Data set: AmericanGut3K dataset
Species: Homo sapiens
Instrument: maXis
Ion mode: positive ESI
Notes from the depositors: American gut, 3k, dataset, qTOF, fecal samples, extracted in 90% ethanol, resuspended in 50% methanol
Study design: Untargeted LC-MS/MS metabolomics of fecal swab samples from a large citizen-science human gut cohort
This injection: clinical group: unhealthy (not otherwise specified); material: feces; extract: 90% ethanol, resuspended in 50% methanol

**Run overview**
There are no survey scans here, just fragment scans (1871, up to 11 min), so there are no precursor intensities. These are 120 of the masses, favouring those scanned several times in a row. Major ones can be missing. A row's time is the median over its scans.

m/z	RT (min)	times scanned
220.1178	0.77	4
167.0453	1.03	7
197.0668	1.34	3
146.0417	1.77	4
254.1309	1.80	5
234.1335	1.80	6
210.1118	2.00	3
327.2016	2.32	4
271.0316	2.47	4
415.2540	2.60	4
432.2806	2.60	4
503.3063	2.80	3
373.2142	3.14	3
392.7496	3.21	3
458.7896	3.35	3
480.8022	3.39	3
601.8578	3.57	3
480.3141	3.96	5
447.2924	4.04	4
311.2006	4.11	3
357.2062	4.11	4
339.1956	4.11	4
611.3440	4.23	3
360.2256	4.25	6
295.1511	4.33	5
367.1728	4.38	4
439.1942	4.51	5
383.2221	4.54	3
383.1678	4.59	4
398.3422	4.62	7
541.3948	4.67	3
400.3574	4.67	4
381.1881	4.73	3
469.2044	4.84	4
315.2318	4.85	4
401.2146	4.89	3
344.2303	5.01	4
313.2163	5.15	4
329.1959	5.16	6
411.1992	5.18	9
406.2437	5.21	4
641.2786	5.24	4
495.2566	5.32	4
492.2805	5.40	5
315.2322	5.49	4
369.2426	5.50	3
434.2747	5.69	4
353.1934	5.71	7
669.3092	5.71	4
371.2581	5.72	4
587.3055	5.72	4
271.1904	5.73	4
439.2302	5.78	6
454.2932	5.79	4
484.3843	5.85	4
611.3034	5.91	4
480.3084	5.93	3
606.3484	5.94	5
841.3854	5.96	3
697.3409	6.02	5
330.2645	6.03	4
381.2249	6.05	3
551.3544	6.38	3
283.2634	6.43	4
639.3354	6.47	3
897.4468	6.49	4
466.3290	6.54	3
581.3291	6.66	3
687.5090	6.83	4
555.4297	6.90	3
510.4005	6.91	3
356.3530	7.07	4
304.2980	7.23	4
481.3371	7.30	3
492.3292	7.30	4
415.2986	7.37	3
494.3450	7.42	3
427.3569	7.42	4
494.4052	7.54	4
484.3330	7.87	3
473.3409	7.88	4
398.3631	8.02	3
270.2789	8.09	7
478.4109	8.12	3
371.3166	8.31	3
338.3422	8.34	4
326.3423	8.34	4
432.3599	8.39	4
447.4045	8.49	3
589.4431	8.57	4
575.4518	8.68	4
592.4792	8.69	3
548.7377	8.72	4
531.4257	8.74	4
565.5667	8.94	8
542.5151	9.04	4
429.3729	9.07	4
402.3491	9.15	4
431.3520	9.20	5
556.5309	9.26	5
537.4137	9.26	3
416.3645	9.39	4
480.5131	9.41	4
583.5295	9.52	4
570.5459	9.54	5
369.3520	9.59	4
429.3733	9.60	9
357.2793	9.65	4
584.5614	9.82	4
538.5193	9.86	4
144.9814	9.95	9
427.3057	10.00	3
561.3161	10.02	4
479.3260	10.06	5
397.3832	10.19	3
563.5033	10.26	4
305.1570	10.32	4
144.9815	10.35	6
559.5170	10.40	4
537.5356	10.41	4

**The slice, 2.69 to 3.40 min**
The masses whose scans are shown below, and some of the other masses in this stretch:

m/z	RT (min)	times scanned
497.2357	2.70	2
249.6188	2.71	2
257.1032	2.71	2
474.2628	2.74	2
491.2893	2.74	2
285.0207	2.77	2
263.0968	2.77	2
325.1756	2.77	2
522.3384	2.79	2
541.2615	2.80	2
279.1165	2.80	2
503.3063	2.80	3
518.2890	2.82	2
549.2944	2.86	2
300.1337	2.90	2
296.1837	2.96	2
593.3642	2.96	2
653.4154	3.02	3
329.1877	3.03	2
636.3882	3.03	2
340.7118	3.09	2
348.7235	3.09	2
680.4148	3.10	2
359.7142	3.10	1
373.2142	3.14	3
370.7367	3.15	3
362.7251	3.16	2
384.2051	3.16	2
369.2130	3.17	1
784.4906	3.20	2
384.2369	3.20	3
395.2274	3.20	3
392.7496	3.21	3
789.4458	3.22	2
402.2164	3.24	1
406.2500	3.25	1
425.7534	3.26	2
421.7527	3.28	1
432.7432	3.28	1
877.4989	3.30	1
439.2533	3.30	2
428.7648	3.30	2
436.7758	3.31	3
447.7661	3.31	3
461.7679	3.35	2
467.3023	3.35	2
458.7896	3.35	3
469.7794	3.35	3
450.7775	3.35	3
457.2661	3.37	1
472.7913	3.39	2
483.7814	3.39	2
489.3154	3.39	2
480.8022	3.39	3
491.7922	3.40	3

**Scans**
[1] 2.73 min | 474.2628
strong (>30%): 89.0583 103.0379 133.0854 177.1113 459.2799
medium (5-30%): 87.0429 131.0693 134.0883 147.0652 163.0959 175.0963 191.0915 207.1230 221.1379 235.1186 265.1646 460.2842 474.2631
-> Low-mass fragments fit 103.0379 C4H7O3+, 87.0429 C4H7O2+.

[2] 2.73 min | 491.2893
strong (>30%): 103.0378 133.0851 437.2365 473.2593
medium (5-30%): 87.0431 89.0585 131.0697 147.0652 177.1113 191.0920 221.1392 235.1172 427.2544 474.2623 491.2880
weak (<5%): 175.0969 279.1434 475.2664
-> Ion formula probably C28H44O5P+. This spectrum alone may not be enough to confirm it.

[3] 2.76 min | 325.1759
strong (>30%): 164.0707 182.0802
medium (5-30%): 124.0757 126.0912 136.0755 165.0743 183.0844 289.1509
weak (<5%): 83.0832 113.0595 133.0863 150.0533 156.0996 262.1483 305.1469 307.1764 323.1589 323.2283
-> Composition C16H25N2O5+; not identified further. This scan alone may not settle the call. Confidence 0.92.
Peak assignments:
- 113.0595 = C6H9O2+
- 124.0757 = C7H10NO+
- 126.0912 = C7H12NO+ (C9H13NO4 lost)
- 136.0755 = C8H10NO+ (C8H15NO4 lost)
- 164.0707 = C9H10NO2+ (C7H15NO3 lost)
- 182.0802 = C9H12NO3+ (C7H13NO2 lost)

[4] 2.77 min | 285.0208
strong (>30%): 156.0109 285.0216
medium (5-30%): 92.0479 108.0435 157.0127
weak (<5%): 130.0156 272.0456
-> Likely Sulfachloropyridazine, Nc1ccc(S(=O)(=O)Nc2ccc(Cl)nn2)cc1 or a close isomer (C10H9ClN4O2S, [M+H]+). This scan alone may not settle the call. Confidence 0.82.
Peak assignments:
- 108.0435 = C6H6NO+ (C4H4ClN3OS lost)
- 156.0109 = C6H6NO2S+ (C4H4ClN3 lost)
- 285.0216 = precursor

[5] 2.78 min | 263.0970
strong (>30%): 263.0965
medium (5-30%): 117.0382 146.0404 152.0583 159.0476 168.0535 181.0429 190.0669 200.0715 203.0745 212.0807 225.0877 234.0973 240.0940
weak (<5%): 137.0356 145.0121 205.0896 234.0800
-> Losses from the precursor: C2H4O2 to 203.0745, C6H10O4 to 117.0382.

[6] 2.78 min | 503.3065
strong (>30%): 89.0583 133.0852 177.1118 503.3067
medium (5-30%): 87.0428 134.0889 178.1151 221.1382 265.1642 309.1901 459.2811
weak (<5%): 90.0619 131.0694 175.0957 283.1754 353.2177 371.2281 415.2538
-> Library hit: undecaethylene glycol; C22H46O12; [M+H]+; OCCOCCOCCOCCOCCOCCOCCOCCOCCOCCOCCO.
Peak assignments:
- 87.0428 = C4H7O2+
- 131.0694 = C6H11O3+
- 133.0852 = C6H13O3+ (piece *CCOCCOCCO)
- 175.0957 = C8H15O4+
- 177.1118 = C8H17O4+ (piece *CCOCCOCCOCCO)
- 221.1382 = C10H21O5+ (piece *CCOCCOCCOCCOCCO)
- 265.1642 = C12H25O6+ (piece *CCOCCOCCOCCOCCOCCO)
- 283.1754 = C12H27O7+ (piece *OCCOCCOCCOCCOCCOCCO)
- 459.2811 = C20H43O11+ (C2H4O lost)
- 503.3067 = precursor

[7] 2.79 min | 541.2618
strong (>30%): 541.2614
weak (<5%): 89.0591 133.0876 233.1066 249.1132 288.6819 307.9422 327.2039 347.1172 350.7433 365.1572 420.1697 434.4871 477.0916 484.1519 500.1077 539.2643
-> Comes out with scan 6, and the two masses fit one molecule, C22H46O12, as [M+H]+ there and [M+K]+ here. That would make the ion C22H46KO12+.

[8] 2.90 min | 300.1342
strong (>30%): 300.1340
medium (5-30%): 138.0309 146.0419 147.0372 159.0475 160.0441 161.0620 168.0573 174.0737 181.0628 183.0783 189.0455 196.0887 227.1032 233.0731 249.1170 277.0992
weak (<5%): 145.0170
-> Ion formula probably C16H18N3O3+. This scan alone may not settle the call.

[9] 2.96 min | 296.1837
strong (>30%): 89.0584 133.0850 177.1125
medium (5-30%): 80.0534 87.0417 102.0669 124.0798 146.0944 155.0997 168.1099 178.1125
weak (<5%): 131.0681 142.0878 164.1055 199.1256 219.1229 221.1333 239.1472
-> Ion formula probably C16H26NO4+. This scan alone may not settle the call. Confidence 0.73.
Peak assignments:
- 164.1055 = C10H14NO+ (C6H12O3 lost)

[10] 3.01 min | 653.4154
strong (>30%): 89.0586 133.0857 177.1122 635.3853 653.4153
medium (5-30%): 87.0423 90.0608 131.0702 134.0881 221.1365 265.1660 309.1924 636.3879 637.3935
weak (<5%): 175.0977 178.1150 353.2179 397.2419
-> Low-mass fragments fit 131.0702 C6H11O3+, 89.0586 C4H9O2+. Possible markers: 89.0586 (polyethylene glycol unit).

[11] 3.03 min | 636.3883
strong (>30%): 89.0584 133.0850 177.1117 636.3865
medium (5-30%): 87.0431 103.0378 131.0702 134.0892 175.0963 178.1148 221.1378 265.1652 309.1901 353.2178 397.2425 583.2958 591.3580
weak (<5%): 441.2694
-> Low-mass fragments fit 131.0702 C6H11O3+, 103.0378 C4H7O3+, 89.0584 C4H9O2+, 87.0431 C4H7O2+. Possible markers: 89.0584 (polyethylene glycol unit).

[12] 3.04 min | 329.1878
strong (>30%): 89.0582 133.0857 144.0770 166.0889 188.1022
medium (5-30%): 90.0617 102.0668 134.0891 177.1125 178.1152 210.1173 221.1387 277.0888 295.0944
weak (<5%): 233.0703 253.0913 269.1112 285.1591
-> Ion formula probably C19H25N2O3+. This scan alone may not settle the call. Much of the strong signal is not assigned to this ion.

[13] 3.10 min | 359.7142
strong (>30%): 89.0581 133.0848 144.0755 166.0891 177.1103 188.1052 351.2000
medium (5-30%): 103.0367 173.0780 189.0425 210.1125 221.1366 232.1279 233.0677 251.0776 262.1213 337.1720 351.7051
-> Low-mass fragments fit 144.0755 C5H10N3O2+.

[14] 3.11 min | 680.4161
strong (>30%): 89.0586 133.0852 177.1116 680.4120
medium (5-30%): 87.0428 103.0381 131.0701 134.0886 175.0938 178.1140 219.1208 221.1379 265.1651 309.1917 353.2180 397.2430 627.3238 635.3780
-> Low-mass fragments fit 103.0381 C4H7O3+, 89.0586 C4H9O2+, 87.0428 C4H7O2+. Possible markers: 89.0586 (polyethylene glycol unit). Formula candidates: C40H58NO8+ 0.12.

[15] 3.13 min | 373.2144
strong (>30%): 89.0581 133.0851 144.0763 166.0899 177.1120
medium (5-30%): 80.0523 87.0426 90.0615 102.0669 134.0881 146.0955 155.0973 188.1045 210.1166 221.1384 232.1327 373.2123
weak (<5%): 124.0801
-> Reads as magnesium adduct ion (MgC11H33N4O8+). Confidence 0.58.

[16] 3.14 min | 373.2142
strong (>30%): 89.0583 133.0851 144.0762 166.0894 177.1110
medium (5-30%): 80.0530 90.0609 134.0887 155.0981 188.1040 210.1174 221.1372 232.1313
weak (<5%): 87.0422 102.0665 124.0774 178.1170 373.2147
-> Reads as magnesium adduct ion (MgC11H33N4O8+). Confidence 0.58.

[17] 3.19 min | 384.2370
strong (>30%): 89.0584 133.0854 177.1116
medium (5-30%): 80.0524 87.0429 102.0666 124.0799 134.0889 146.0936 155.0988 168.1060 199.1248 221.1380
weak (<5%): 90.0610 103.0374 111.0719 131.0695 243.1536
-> Ion formula probably C20H34NO6+. This scan alone may not settle the call. Confidence 0.82.
Peak assignments:
- 87.0429 = C4H7O2+
- 89.0584 = C4H9O2+
- 133.0854 = C6H13O3+
- 177.1116 = C8H17O4+
- 221.1380 = C10H21O5+ (C10H13NO lost)

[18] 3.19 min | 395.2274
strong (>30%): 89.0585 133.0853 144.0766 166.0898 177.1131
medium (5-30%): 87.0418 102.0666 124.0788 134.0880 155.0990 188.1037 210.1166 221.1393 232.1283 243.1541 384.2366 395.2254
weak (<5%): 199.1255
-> Ion formula probably C18H35O9+. Another ion of the same compound would help confirm this. Confidence 0.76.
Peak assignments:
- 89.0585 = C4H9O2+
- 133.0853 = C6H13O3+
- 395.2254 = precursor

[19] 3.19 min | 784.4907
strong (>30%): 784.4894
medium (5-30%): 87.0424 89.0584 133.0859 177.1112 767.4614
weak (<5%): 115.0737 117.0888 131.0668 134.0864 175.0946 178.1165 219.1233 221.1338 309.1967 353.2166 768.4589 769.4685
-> [M+NH4]+ of C34H70O18, probably HO-PEG17-OH, OCCOCCOCCOCCOCCOCCOCCOCCOCCOCCOCCOCCOCCOCCOCCOCCOCCO. This scan alone may not settle the call. Confidence 0.78.
Candidates for C34H70O18 [M+NH4]+, with the chance of each:
- HO-PEG17-OH, OCCOCCOCCOCCOCCOCCOCCOCCOCCOCCOCCOCCOCCOCCOCCOCCOCCO, p=0.78
- not listed, p=0.22
Peak assignments:
- 133.0859 = C6H13O3+ (piece *CCOCCOCCO)
- 177.1112 = C8H17O4+ (piece *CCOCCOCCOCCO)
- 767.4614 = C34H71O18+ (NH3 lost)
- 768.4589 = C33H70NO18+ (CH4 lost)
- 784.4894 = precursor

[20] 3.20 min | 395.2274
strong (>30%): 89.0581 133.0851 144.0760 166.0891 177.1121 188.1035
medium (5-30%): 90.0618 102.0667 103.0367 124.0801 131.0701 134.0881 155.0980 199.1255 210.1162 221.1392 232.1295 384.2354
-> Ion formula probably C18H35O9+. Another ion of the same compound would help confirm this. Much of the strong signal is not assigned to this ion.

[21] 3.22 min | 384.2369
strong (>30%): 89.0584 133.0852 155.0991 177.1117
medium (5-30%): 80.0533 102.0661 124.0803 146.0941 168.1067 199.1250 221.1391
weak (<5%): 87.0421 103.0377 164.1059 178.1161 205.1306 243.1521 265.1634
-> Ion formula probably C20H34NO6+. This scan alone may not settle the call. Confidence 0.86.
Peak assignments:
- 133.0852 = C6H13O3+
- 177.1117 = C8H17O4+
- 221.1391 = C10H21O5+ (C10H13NO lost)
- 265.1634 = C12H25O6+ (C8H9N lost)

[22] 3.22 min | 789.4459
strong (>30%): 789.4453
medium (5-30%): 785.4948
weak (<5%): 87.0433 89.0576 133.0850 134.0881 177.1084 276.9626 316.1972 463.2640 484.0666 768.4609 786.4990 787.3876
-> Comes out with scan 19, and together they fit one molecule, C34H70O18, as [M+NH4]+ there and [M+Na]+ here. So this ion is probably C34H70NaO18+.

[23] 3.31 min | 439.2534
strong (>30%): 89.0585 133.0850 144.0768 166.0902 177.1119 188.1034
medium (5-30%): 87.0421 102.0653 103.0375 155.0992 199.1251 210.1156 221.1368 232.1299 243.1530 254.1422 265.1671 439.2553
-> Low-mass fragments fit 102.0653 C3H8N3O+, 89.0585 C4H9O2+. Possible markers: 89.0585 (polyethylene glycol unit).

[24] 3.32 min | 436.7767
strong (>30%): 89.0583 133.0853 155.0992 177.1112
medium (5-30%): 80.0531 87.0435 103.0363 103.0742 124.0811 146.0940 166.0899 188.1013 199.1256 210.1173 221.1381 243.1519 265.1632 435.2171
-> Low-mass fragments fit 87.0435 C4H7O2+.

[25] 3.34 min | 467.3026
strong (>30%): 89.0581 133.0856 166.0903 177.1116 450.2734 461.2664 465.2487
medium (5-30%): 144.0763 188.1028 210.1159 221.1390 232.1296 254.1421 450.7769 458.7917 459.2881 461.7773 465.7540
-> Ion formula probably C26H43O7+. This scan alone may not settle the call. Much of the strong signal is not assigned to this ion.

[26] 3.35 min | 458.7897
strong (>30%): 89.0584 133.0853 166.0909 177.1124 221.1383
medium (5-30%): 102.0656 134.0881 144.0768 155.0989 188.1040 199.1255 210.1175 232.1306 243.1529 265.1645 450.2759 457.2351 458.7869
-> Low-mass fragments fit 102.0656 C3H8N3O+.

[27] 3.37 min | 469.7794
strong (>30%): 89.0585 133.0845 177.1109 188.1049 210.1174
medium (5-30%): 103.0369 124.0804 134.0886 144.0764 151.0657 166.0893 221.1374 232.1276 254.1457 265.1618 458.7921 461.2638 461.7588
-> Low-mass fragments fit 89.0585 C4H9O2+. Possible markers: 89.0585 (polyethylene glycol unit).

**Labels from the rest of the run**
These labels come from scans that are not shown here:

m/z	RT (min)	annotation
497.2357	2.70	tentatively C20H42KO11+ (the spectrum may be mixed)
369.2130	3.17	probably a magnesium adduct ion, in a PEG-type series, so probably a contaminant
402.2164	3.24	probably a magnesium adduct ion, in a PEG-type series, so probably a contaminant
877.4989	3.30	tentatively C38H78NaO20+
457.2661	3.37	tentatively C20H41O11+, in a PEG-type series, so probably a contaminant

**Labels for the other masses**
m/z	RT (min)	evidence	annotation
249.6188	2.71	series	probably a PEG-type polymer or detergent, one of a series 44.026 Da apart in neutral mass
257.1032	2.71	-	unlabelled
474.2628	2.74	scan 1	unlabelled
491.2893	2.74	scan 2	tentatively C28H44O5P+
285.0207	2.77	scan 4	likely Sulfachloropyridazine or an isomer, C10H9ClN4O2S [M+H]+, often an added standard
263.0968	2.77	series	probably a PEG-type polymer or detergent, one of a series 44.026 Da apart in neutral mass
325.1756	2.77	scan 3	probably C16H25N2O5+
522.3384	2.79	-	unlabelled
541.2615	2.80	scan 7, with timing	probably [M+K]+ of the molecule that gives 503.3063 (putatively undecaethylene glycol), usually a lab contaminant
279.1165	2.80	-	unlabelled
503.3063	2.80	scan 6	putatively undecaethylene glycol, C22H46O12 [M+H]+, usually a lab contaminant
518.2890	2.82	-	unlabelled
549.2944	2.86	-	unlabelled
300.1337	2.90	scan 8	tentatively C16H18N3O3+
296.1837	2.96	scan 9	tentatively C16H26NO4+
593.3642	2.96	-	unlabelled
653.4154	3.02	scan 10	unlabelled
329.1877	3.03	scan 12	tentatively C19H25N2O3+ (the spectrum may be mixed)
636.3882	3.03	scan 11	unlabelled
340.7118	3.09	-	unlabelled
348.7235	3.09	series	probably a PEG-type polymer or detergent, one of a series 44.026 Da apart in neutral mass
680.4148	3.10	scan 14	unlabelled
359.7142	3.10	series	probably a PEG-type polymer or detergent, one of a series 44.026 Da apart in neutral mass
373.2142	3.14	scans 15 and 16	probably a magnesium adduct ion, in a PEG-type series, so probably a contaminant
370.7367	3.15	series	probably a PEG-type polymer or detergent, one of a series 44.026 Da apart in neutral mass
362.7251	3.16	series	probably a PEG-type polymer or detergent, one of a series 44.026 Da apart in neutral mass
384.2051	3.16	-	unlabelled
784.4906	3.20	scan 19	likely HO-PEG17-OH, C34H70O18 [M+NH4]+, usually a lab contaminant
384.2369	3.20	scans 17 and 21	tentatively C20H34NO6+
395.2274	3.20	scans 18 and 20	tentatively C18H35O9+, in a PEG-type series, so probably a contaminant
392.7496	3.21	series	probably a PEG-type polymer or detergent, one of a series 44.026 Da apart in neutral mass
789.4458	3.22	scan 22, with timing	probably [M+Na]+ of the molecule that gives 784.4906 (likely HO-PEG17-OH), usually a lab contaminant
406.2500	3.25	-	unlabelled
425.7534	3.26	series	probably a PEG-type polymer or detergent, one of a series 44.026 Da apart in neutral mass
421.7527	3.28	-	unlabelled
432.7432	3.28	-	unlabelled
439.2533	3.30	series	probably a PEG-type polymer or detergent, one of a series 44.026 Da apart in neutral mass
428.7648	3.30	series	probably a PEG-type polymer or detergent, one of a series 44.026 Da apart in neutral mass
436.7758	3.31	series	probably a PEG-type polymer or detergent, one of a series 44.026 Da apart in neutral mass
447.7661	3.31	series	probably a PEG-type polymer or detergent, one of a series 44.026 Da apart in neutral mass
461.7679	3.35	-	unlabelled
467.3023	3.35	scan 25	tentatively C26H43O7+ (the spectrum may be mixed)
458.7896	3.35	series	probably a PEG-type polymer or detergent, one of a series 44.026 Da apart in neutral mass
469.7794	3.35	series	probably a PEG-type polymer or detergent, one of a series 44.026 Da apart in neutral mass
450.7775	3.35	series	probably a PEG-type polymer or detergent, one of a series 44.026 Da apart in neutral mass
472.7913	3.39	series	probably a PEG-type polymer or detergent, one of a series 44.026 Da apart in neutral mass
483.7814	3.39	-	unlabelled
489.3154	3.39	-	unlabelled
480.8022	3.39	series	probably a PEG-type polymer or detergent, one of a series 44.026 Da apart in neutral mass
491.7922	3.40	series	probably a PEG-type polymer or detergent, one of a series 44.026 Da apart in neutral mass

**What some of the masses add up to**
- At 2.80 min, 2 masses probably come from one molecule, putatively undecaethylene glycol (C22H46O12), usually a lab contaminant: 503.3063 [M+H]+ and 541.2615 [M+K]+.
- At 3.20 min, 2 masses probably come from one molecule, likely HO-PEG17-OH (C34H70O18), usually a lab contaminant: 784.4906 [M+NH4]+ and 789.4458 [M+Na]+.